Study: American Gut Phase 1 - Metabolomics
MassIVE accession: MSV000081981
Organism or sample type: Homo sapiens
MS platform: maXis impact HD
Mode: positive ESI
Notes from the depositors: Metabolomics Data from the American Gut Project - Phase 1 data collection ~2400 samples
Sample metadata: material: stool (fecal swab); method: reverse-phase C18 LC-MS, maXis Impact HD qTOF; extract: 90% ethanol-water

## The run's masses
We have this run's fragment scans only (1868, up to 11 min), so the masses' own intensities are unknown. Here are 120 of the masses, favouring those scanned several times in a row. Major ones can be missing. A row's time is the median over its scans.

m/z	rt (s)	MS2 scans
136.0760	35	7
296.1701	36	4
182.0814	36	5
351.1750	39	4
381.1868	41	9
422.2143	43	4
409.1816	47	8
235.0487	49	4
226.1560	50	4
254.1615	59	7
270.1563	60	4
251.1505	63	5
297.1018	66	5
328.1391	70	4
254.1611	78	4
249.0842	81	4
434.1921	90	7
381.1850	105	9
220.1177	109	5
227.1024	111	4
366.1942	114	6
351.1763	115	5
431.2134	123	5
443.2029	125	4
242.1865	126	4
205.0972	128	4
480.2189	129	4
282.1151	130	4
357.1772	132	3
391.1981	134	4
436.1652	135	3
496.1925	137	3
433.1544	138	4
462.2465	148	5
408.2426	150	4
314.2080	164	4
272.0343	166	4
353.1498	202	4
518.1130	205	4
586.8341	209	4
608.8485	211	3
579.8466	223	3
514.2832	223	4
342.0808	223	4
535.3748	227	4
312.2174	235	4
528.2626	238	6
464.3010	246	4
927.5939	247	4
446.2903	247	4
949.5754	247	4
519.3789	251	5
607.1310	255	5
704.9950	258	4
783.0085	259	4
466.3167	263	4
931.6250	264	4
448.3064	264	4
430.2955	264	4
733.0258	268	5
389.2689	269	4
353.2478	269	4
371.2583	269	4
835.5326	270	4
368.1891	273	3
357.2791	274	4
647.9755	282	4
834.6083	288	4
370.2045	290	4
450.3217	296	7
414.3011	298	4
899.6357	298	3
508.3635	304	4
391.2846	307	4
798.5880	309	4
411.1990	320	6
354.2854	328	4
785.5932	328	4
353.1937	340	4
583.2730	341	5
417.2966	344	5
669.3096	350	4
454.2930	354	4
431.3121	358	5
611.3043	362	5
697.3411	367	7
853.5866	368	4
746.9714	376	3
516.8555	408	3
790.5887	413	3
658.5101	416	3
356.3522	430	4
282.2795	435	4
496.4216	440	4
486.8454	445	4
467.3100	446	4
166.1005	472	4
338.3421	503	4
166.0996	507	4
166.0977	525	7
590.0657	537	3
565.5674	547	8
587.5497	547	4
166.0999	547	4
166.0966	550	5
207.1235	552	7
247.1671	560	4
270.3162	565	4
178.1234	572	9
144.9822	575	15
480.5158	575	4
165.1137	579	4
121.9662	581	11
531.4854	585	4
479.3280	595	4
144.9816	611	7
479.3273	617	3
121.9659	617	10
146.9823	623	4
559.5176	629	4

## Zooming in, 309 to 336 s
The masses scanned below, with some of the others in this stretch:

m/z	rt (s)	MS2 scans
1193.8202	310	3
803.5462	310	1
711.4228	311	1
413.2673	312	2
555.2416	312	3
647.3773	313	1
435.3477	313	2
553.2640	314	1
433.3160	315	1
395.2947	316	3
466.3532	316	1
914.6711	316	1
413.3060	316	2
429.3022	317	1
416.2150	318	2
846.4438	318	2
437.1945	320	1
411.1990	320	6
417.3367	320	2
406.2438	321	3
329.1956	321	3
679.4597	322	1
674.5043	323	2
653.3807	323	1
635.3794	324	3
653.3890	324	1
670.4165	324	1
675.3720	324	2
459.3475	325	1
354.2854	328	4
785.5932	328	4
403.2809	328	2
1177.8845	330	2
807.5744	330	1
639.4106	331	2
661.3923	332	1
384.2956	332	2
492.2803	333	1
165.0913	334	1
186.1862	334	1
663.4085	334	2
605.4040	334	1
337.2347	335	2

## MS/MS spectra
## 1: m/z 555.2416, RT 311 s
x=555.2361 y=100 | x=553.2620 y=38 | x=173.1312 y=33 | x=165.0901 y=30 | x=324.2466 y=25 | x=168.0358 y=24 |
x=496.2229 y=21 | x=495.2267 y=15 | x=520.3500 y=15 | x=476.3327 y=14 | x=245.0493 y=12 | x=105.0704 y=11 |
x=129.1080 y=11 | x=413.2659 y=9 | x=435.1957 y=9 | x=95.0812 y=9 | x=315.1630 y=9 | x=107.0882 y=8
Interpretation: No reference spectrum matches. No formula scored well. By mass alone: 105.0704 C8H9+.

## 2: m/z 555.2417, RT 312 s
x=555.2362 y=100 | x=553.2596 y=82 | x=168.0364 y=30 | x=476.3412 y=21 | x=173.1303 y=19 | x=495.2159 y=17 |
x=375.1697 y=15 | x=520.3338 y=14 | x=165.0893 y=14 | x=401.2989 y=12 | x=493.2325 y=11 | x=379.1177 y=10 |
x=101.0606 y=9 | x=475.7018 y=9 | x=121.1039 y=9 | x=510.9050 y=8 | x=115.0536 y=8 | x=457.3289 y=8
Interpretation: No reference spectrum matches. No formula scored well.

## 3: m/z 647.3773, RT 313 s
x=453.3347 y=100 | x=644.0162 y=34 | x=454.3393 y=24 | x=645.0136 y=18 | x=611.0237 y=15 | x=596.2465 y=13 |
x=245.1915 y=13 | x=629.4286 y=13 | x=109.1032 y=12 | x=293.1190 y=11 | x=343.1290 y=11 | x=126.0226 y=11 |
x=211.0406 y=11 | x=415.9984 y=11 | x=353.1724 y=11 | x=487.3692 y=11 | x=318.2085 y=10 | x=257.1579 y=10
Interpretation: Ion formula C36H55O10+; adduct and structure open. This scan alone may not settle the call. Some main peaks are unassigned, so the spectrum may be mixed.

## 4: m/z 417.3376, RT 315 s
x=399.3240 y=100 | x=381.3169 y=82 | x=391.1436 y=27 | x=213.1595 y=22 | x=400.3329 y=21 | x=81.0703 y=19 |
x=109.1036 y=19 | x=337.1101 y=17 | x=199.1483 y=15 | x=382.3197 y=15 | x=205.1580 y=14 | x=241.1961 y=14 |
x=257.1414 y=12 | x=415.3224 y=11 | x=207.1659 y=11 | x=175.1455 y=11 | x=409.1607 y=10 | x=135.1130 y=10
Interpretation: Tentative composition C27H45O3+.

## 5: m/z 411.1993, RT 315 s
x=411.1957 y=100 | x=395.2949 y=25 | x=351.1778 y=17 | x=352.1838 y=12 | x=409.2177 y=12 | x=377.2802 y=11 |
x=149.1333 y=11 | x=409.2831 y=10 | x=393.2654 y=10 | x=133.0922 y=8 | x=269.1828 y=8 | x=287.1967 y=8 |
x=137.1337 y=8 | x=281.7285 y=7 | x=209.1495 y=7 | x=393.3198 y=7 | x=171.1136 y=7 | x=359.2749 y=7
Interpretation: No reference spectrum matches. No formula scored well. Precursor loses C2H4O2 to 351.1778. By mass alone: 171.1136 C8H15N2O2+, 149.1333 C11H17+.

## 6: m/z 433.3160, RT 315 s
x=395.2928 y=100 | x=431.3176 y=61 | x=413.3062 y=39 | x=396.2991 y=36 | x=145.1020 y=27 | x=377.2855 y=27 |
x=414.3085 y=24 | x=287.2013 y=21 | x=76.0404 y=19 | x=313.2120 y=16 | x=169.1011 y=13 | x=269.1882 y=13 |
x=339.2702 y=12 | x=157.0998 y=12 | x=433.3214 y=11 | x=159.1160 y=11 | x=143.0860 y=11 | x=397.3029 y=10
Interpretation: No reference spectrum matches. No formula scored well. By mass alone: 169.1011 C13H13+, 145.1020 C11H13+, 143.0860 C11H11+.

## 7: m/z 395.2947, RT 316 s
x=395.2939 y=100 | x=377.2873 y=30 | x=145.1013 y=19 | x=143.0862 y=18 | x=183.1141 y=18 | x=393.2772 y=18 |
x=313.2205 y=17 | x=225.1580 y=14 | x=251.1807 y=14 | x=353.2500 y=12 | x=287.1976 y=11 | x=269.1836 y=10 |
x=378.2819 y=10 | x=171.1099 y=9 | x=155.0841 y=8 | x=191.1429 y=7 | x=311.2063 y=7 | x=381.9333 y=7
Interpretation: Tentative composition C27H39O2+.

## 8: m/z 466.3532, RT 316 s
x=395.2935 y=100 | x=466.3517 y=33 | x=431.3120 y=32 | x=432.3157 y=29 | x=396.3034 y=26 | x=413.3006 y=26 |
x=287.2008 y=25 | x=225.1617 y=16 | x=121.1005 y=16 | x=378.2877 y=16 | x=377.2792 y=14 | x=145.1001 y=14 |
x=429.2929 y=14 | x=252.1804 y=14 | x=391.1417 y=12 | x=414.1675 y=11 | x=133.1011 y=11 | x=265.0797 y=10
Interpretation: Ion formula C27H48NO5+; adduct and structure open.

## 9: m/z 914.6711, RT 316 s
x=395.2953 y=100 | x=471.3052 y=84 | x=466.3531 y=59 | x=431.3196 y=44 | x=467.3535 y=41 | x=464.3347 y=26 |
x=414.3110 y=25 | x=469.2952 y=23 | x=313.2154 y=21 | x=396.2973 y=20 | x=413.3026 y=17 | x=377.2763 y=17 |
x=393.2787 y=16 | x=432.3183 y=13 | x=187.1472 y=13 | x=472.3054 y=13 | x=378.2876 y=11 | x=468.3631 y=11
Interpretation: Likely formula C27H44O5 ([2M+NH4]+, ion C54H92NO10+). Another ion of the same compound would help confirm this.
Peak formulas, by exact mass: m/z 393.2787 C27H37O2+; m/z 395.2953 C27H39O2+; m/z 431.3196 C30H41NO+•; m/z 466.3531 C27H48NO5+; m/z 467.3535 C31H47O3+; m/z 468.3631 C34H46N+; m/z 469.2952 C29H41O5+; m/z 471.3052 C36H39+; m/z 472.3054 C28H42NO5+

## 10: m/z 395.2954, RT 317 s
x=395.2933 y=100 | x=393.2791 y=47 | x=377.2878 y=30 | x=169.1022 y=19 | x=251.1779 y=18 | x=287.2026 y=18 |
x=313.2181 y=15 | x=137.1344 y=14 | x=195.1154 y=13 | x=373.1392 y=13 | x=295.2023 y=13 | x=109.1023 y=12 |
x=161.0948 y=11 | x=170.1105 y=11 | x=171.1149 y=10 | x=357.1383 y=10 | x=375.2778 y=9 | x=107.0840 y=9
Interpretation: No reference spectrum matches. No formula scored well.

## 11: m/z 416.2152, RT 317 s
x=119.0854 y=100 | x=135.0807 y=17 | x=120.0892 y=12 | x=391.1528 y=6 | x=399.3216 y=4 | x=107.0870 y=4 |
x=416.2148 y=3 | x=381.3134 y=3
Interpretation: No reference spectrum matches. No formula scored well. By mass alone: 135.0807 C9H11O+, 119.0854 C9H11+.

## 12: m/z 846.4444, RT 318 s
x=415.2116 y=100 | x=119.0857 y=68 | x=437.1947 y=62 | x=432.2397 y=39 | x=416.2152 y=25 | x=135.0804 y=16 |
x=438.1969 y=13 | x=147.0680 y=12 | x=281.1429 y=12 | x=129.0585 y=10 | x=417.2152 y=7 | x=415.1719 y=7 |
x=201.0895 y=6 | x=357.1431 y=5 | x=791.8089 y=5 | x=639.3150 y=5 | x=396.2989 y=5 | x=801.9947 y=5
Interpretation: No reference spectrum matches. No formula scored well. By mass alone: 135.0804 C9H11O+, 119.0857 C9H11+.

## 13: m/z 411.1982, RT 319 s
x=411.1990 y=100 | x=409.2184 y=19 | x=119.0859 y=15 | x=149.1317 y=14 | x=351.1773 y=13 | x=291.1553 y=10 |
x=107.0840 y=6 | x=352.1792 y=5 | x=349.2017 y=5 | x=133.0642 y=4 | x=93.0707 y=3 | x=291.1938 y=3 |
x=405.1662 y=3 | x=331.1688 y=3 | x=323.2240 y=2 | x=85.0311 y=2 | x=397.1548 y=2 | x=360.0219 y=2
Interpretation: Tentative composition C19H32NaO8+. This scan alone may not settle the call.

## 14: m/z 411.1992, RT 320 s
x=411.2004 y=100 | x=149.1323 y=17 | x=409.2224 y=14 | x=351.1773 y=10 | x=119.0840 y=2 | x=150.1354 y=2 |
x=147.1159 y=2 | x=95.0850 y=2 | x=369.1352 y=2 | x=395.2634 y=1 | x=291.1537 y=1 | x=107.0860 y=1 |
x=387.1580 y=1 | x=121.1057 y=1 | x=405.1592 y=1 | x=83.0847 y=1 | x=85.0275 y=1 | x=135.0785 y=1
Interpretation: Tentative composition C19H32NaO8+. This scan alone may not settle the call.
Peak formulas, by exact mass: m/z 83.0847 C6H11+; m/z 95.0850 C7H11+; m/z 107.0860 C8H11+; m/z 135.0785 C7H12NaO+; m/z 149.1323 C11H17+; m/z 351.1773 C17H28NaO6+ loss of C2H4O2; m/z 411.2004 C19H32NaO8+ (precursor)

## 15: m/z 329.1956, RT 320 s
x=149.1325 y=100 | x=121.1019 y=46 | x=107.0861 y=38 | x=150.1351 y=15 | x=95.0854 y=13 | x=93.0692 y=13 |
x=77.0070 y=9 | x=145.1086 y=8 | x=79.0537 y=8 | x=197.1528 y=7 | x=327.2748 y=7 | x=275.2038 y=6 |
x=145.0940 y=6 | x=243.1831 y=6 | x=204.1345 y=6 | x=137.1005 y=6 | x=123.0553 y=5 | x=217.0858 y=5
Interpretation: Ion formula C17H29O6+; adduct and structure open. This scan alone may not settle the call.
Peak formulas, by exact mass: m/z 79.0537 C6H7+; m/z 93.0692 C7H9+; m/z 95.0854 C7H11+; m/z 107.0861 C8H11+; m/z 121.1019 C9H13+; m/z 149.1325 C11H17+

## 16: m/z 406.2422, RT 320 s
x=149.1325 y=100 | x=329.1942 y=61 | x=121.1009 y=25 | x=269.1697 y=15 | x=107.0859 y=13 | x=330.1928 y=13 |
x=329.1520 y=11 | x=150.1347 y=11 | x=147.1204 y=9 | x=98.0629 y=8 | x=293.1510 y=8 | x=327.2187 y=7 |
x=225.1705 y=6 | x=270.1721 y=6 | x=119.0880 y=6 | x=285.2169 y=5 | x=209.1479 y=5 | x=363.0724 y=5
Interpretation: Likely formula C19H32O8 ([M+NH4]+, ion C19H36NO8+). This scan alone may not settle the call.
Ranked candidates for C19H32O8 [M+NH4]+: CCC=CCC1C(CC(=O)OC)CCC1OC1OC(CO)C(O)C(O)C1O: 0.10; CCC=CCC1CCCC(C(=O)OC)C1OC1OC(CO)C(O)C(O)C1O: 0.04; Rehmaionoside C, CC(=O)C=CC1(O)C(C)(C)CCCC1(C)OC1OC(CO)C(O)C(O)C1O: 0.03; something else: 0.83
Peak formulas, by exact mass: m/z 107.0859 C8H11+; m/z 121.1009 C9H13+; m/z 149.1325 C11H17+; m/z 330.1928 C16H28NO6+ loss of C3H8O2

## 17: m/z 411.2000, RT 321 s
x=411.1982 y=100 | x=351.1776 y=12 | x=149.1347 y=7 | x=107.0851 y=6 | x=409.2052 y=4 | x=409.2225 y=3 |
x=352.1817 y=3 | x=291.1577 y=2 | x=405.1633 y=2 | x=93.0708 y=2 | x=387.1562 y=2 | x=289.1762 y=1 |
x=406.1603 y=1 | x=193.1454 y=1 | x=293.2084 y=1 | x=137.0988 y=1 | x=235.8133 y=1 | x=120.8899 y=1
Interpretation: Comes out with scan 16, and the two masses fit one molecule, C19H32O8, as [M+NH4]+ there and [M+Na]+ here. So this ion is probably C19H32NaO8+.

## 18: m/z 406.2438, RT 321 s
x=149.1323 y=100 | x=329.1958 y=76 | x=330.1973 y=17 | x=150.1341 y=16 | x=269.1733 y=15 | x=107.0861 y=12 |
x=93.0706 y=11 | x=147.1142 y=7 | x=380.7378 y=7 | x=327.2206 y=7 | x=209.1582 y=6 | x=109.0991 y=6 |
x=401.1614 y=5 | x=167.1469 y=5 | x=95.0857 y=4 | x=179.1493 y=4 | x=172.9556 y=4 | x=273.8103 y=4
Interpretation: Tentative composition C19H36NO8+. This scan alone may not settle the call.
Ranked candidates for C19H32O8 [M+NH4]+: icariside B5, CC1=CC(=O)CC(C)(C)C1(O)CCC(C)OC1OC(CO)C(O)C(O)C1O: 0.06; Rehmaionoside C, CC(=O)C=CC1(O)C(C)(C)CCCC1(C)OC1OC(CO)C(O)C(O)C1O: 0.04; something else: 0.90
Peak formulas, by exact mass: m/z 93.0706 C7H9+; m/z 95.0857 C7H11+; m/z 107.0861 C8H11+; m/z 149.1323 C11H17+; m/z 329.1958 C17H29O6+ loss of C2H7NO2

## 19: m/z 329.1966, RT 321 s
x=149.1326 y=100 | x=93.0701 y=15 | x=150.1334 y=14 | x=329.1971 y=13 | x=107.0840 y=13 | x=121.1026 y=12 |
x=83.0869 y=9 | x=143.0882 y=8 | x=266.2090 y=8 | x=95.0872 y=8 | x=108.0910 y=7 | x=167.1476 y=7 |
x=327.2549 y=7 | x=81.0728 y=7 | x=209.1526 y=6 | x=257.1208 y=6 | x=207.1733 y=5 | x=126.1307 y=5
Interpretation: Likely formula C17H28O6 ([M+H]+, ion C17H29O6+). This scan alone may not settle the call.
Peak formulas, by exact mass: m/z 93.0701 C7H9+; m/z 149.1326 C11H17+; m/z 329.1971 C17H29O6+ (precursor)

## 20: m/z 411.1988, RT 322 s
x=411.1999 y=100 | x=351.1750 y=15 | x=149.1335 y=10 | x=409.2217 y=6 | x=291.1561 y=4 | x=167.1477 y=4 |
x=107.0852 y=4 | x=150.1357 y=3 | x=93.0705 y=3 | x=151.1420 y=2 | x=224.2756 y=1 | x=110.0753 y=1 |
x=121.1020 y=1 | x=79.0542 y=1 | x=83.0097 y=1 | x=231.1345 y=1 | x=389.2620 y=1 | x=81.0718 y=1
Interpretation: Elutes with scan 16, and together they fit one molecule, C19H32O8, as [M+NH4]+ there and [M+Na]+ here. That would make the ion C19H32NaO8+.

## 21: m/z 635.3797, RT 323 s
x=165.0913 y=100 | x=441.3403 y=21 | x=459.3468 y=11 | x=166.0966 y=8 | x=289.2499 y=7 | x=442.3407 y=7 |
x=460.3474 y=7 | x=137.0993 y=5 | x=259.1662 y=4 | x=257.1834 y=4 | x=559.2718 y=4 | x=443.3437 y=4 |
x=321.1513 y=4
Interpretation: Ion formula C35H55O10+; adduct and structure open. Another ion of the same compound would help confirm this.
Peak formulas, by exact mass: m/z 165.0913 C10H13O2+; m/z 459.3468 C29H47O4+

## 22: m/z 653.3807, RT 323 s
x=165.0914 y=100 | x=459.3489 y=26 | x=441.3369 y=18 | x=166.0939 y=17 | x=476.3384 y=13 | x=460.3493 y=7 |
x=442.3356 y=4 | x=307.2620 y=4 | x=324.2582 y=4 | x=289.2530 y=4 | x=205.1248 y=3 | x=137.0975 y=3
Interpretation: Tentative composition C35H58O9P+.
Ranked candidates for C35H57O9P [M+H]+: Cc1c(C)c2c(c(C)c1OP(=O)(O)OC1=CC(C(O)CO)OC1=O)CCC(C)(CCCC(C)CCCC(C)CCCC(C)C)O2: 0.10; Cc1c(C)c2c(c(C)c1OCC(O)C1C=C(OP(=O)(O)O)C(=O)O1)CCC(C)(CCCC(C)CCCC(C)CCCC(C)C)O2: 0.07; something else: 0.83
Peak formulas, by exact mass: m/z 165.0914 C10H13O2+; m/z 441.3369 C29H45O3+; m/z 459.3489 C29H47O4+

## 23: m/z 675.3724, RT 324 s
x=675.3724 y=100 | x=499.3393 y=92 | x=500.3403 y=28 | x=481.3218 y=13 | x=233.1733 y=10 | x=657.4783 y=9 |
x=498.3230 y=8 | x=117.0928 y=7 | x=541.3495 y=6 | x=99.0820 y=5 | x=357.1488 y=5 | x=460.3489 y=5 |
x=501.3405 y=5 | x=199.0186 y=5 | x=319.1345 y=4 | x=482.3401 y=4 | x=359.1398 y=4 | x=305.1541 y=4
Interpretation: Ion formula C35H56NaO11+; adduct and structure open.
Peak formulas, by exact mass: m/z 305.1541 C21H21O2+; m/z 319.1345 C21H19O3+; m/z 357.1488 C24H21O3+; m/z 499.3393 C29H48NaO5+; m/z 501.3405 C25H50NaO8+; m/z 541.3495 C31H50NaO6+; m/z 675.3724 C35H56NaO11+ (precursor)

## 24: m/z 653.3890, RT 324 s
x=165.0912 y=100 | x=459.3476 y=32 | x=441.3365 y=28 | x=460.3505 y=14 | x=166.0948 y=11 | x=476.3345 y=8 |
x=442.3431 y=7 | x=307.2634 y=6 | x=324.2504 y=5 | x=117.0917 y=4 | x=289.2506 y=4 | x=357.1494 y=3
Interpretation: Ion formula C35H57O11+; adduct and structure open.
Peak formulas, by exact mass: m/z 117.0917 C6H13O2+; m/z 165.0912 C10H13O2+; m/z 307.2634 C20H35O2+; m/z 441.3365 C29H45O3+; m/z 459.3476 C29H47O4+

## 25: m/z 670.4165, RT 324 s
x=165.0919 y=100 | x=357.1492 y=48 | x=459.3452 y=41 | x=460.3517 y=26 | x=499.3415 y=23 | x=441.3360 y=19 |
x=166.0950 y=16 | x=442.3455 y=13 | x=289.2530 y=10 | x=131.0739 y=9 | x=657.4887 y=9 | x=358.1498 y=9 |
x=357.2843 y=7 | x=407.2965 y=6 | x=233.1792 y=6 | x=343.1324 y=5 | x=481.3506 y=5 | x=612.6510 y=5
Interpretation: Tentative composition C35H60NO11+.
Peak formulas, by exact mass: m/z 165.0919 C10H13O2+; m/z 289.2530 C20H33O+; m/z 343.1324 C23H19O3+; m/z 357.1492 C24H21O3+; m/z 441.3360 C29H45O3+; m/z 442.3455 C29H46O3+•

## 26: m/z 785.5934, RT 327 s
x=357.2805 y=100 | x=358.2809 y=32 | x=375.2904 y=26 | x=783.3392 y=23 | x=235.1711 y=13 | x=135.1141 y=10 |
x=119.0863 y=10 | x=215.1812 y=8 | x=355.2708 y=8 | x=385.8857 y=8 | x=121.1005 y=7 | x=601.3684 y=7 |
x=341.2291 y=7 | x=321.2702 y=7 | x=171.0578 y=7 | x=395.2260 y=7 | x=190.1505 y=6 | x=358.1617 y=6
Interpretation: Ion formula C48H81O8+; adduct and structure open.
Peak formulas, by exact mass: m/z 119.0863 C9H11+; m/z 121.1005 C9H13+; m/z 357.2805 C24H37O2+; m/z 375.2904 C24H39O3+

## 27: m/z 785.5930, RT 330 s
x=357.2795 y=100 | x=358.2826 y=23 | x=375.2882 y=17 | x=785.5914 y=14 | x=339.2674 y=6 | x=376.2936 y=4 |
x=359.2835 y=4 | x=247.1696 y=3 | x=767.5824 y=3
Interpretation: Ion formula C48H81O8+; adduct and structure open. Likely class: Steroids and steroid derivatives.
Peak formulas, by exact mass: m/z 357.2795 C24H37O2+; m/z 785.5914 C48H81O8+ (precursor)

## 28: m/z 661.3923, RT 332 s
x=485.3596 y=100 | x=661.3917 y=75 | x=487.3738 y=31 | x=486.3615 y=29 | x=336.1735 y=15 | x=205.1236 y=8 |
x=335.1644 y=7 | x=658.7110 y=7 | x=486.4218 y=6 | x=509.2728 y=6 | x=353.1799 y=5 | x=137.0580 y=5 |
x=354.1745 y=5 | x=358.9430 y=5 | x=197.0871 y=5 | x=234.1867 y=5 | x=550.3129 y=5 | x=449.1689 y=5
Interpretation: Tentative composition C35H58NaO10+.
Peak formulas, by exact mass: m/z 137.0580 C6H10NaO2+; m/z 205.1236 C13H17O2+; m/z 335.1644 C22H23O3+; m/z 336.1735 C22H24O3+•; m/z 485.3596 C29H50NaO4+; m/z 509.2728 C25H42NaO9+; m/z 661.3917 C35H58NaO10+ (precursor)

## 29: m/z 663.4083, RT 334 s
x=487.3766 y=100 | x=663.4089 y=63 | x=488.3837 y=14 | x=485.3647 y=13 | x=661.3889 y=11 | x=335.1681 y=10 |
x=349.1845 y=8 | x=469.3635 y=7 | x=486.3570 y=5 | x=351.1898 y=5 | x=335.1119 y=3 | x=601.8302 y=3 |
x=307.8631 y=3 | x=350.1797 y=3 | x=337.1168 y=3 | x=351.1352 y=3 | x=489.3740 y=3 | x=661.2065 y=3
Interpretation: Tentative composition C35H60NaO10+.
Peak formulas, by exact mass: m/z 335.1681 C13H28NaO8+; m/z 349.1845 C14H30NaO8+; m/z 485.3647 C31H49O4+; m/z 487.3766 C29H52NaO4+; m/z 663.4089 C35H60NaO10+ (precursor)

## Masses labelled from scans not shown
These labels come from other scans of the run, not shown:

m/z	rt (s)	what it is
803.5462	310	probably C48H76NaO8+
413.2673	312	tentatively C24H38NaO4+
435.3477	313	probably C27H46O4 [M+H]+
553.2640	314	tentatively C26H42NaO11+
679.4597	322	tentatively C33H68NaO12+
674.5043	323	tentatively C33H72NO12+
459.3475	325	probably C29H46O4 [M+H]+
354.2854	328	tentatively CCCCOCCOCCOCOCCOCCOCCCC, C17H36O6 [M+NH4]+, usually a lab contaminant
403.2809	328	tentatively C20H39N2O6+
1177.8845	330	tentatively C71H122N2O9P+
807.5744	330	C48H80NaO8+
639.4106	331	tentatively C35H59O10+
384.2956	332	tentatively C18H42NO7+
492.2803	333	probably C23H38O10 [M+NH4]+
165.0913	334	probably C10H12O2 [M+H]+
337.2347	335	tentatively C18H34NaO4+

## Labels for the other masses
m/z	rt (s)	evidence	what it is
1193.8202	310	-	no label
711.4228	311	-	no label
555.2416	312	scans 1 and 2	no label
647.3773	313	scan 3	probably C36H55O10+ (the spectrum may be mixed)
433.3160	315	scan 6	no label
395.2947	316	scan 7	tentatively C27H39O2+
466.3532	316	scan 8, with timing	probably [M+NH4]+ of the molecule that gives 914.6711 (C27H44O5)
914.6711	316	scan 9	probably C27H44O5 [2M+NH4]+
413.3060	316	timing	probably [M+H-2H2O]+ of the molecule that gives 914.6711 (C27H44O5)
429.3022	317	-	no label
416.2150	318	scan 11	no label
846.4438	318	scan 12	no label
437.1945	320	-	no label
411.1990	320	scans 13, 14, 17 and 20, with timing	probably [M+Na]+ of the molecule that gives 406.2438 (C19H32O8)
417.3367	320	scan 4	tentatively C27H45O3+
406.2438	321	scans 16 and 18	probably C19H32O8 [M+NH4]+
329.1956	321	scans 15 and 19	probably C17H28O6 [M+H]+
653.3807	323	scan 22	tentatively C35H58O9P+
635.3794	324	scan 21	probably C35H55O10+
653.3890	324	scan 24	C35H57O11+
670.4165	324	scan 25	tentatively C35H60NO11+
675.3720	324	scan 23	C35H56NaO11+
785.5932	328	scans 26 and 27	C48H81O8+
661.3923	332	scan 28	tentatively C35H58NaO10+
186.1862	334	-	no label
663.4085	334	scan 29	tentatively C35H60NaO10+
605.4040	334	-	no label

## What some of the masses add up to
- At 316 s, 3 masses probably come from one molecule, C27H44O5: 914.6711 [2M+NH4]+, 466.3532 [M+NH4]+ and 413.3060 [M+H-2H2O]+.
- At 321 s, 2 masses probably come from one molecule, C19H32O8: 406.2438 [M+NH4]+ and 411.1990 [M+Na]+.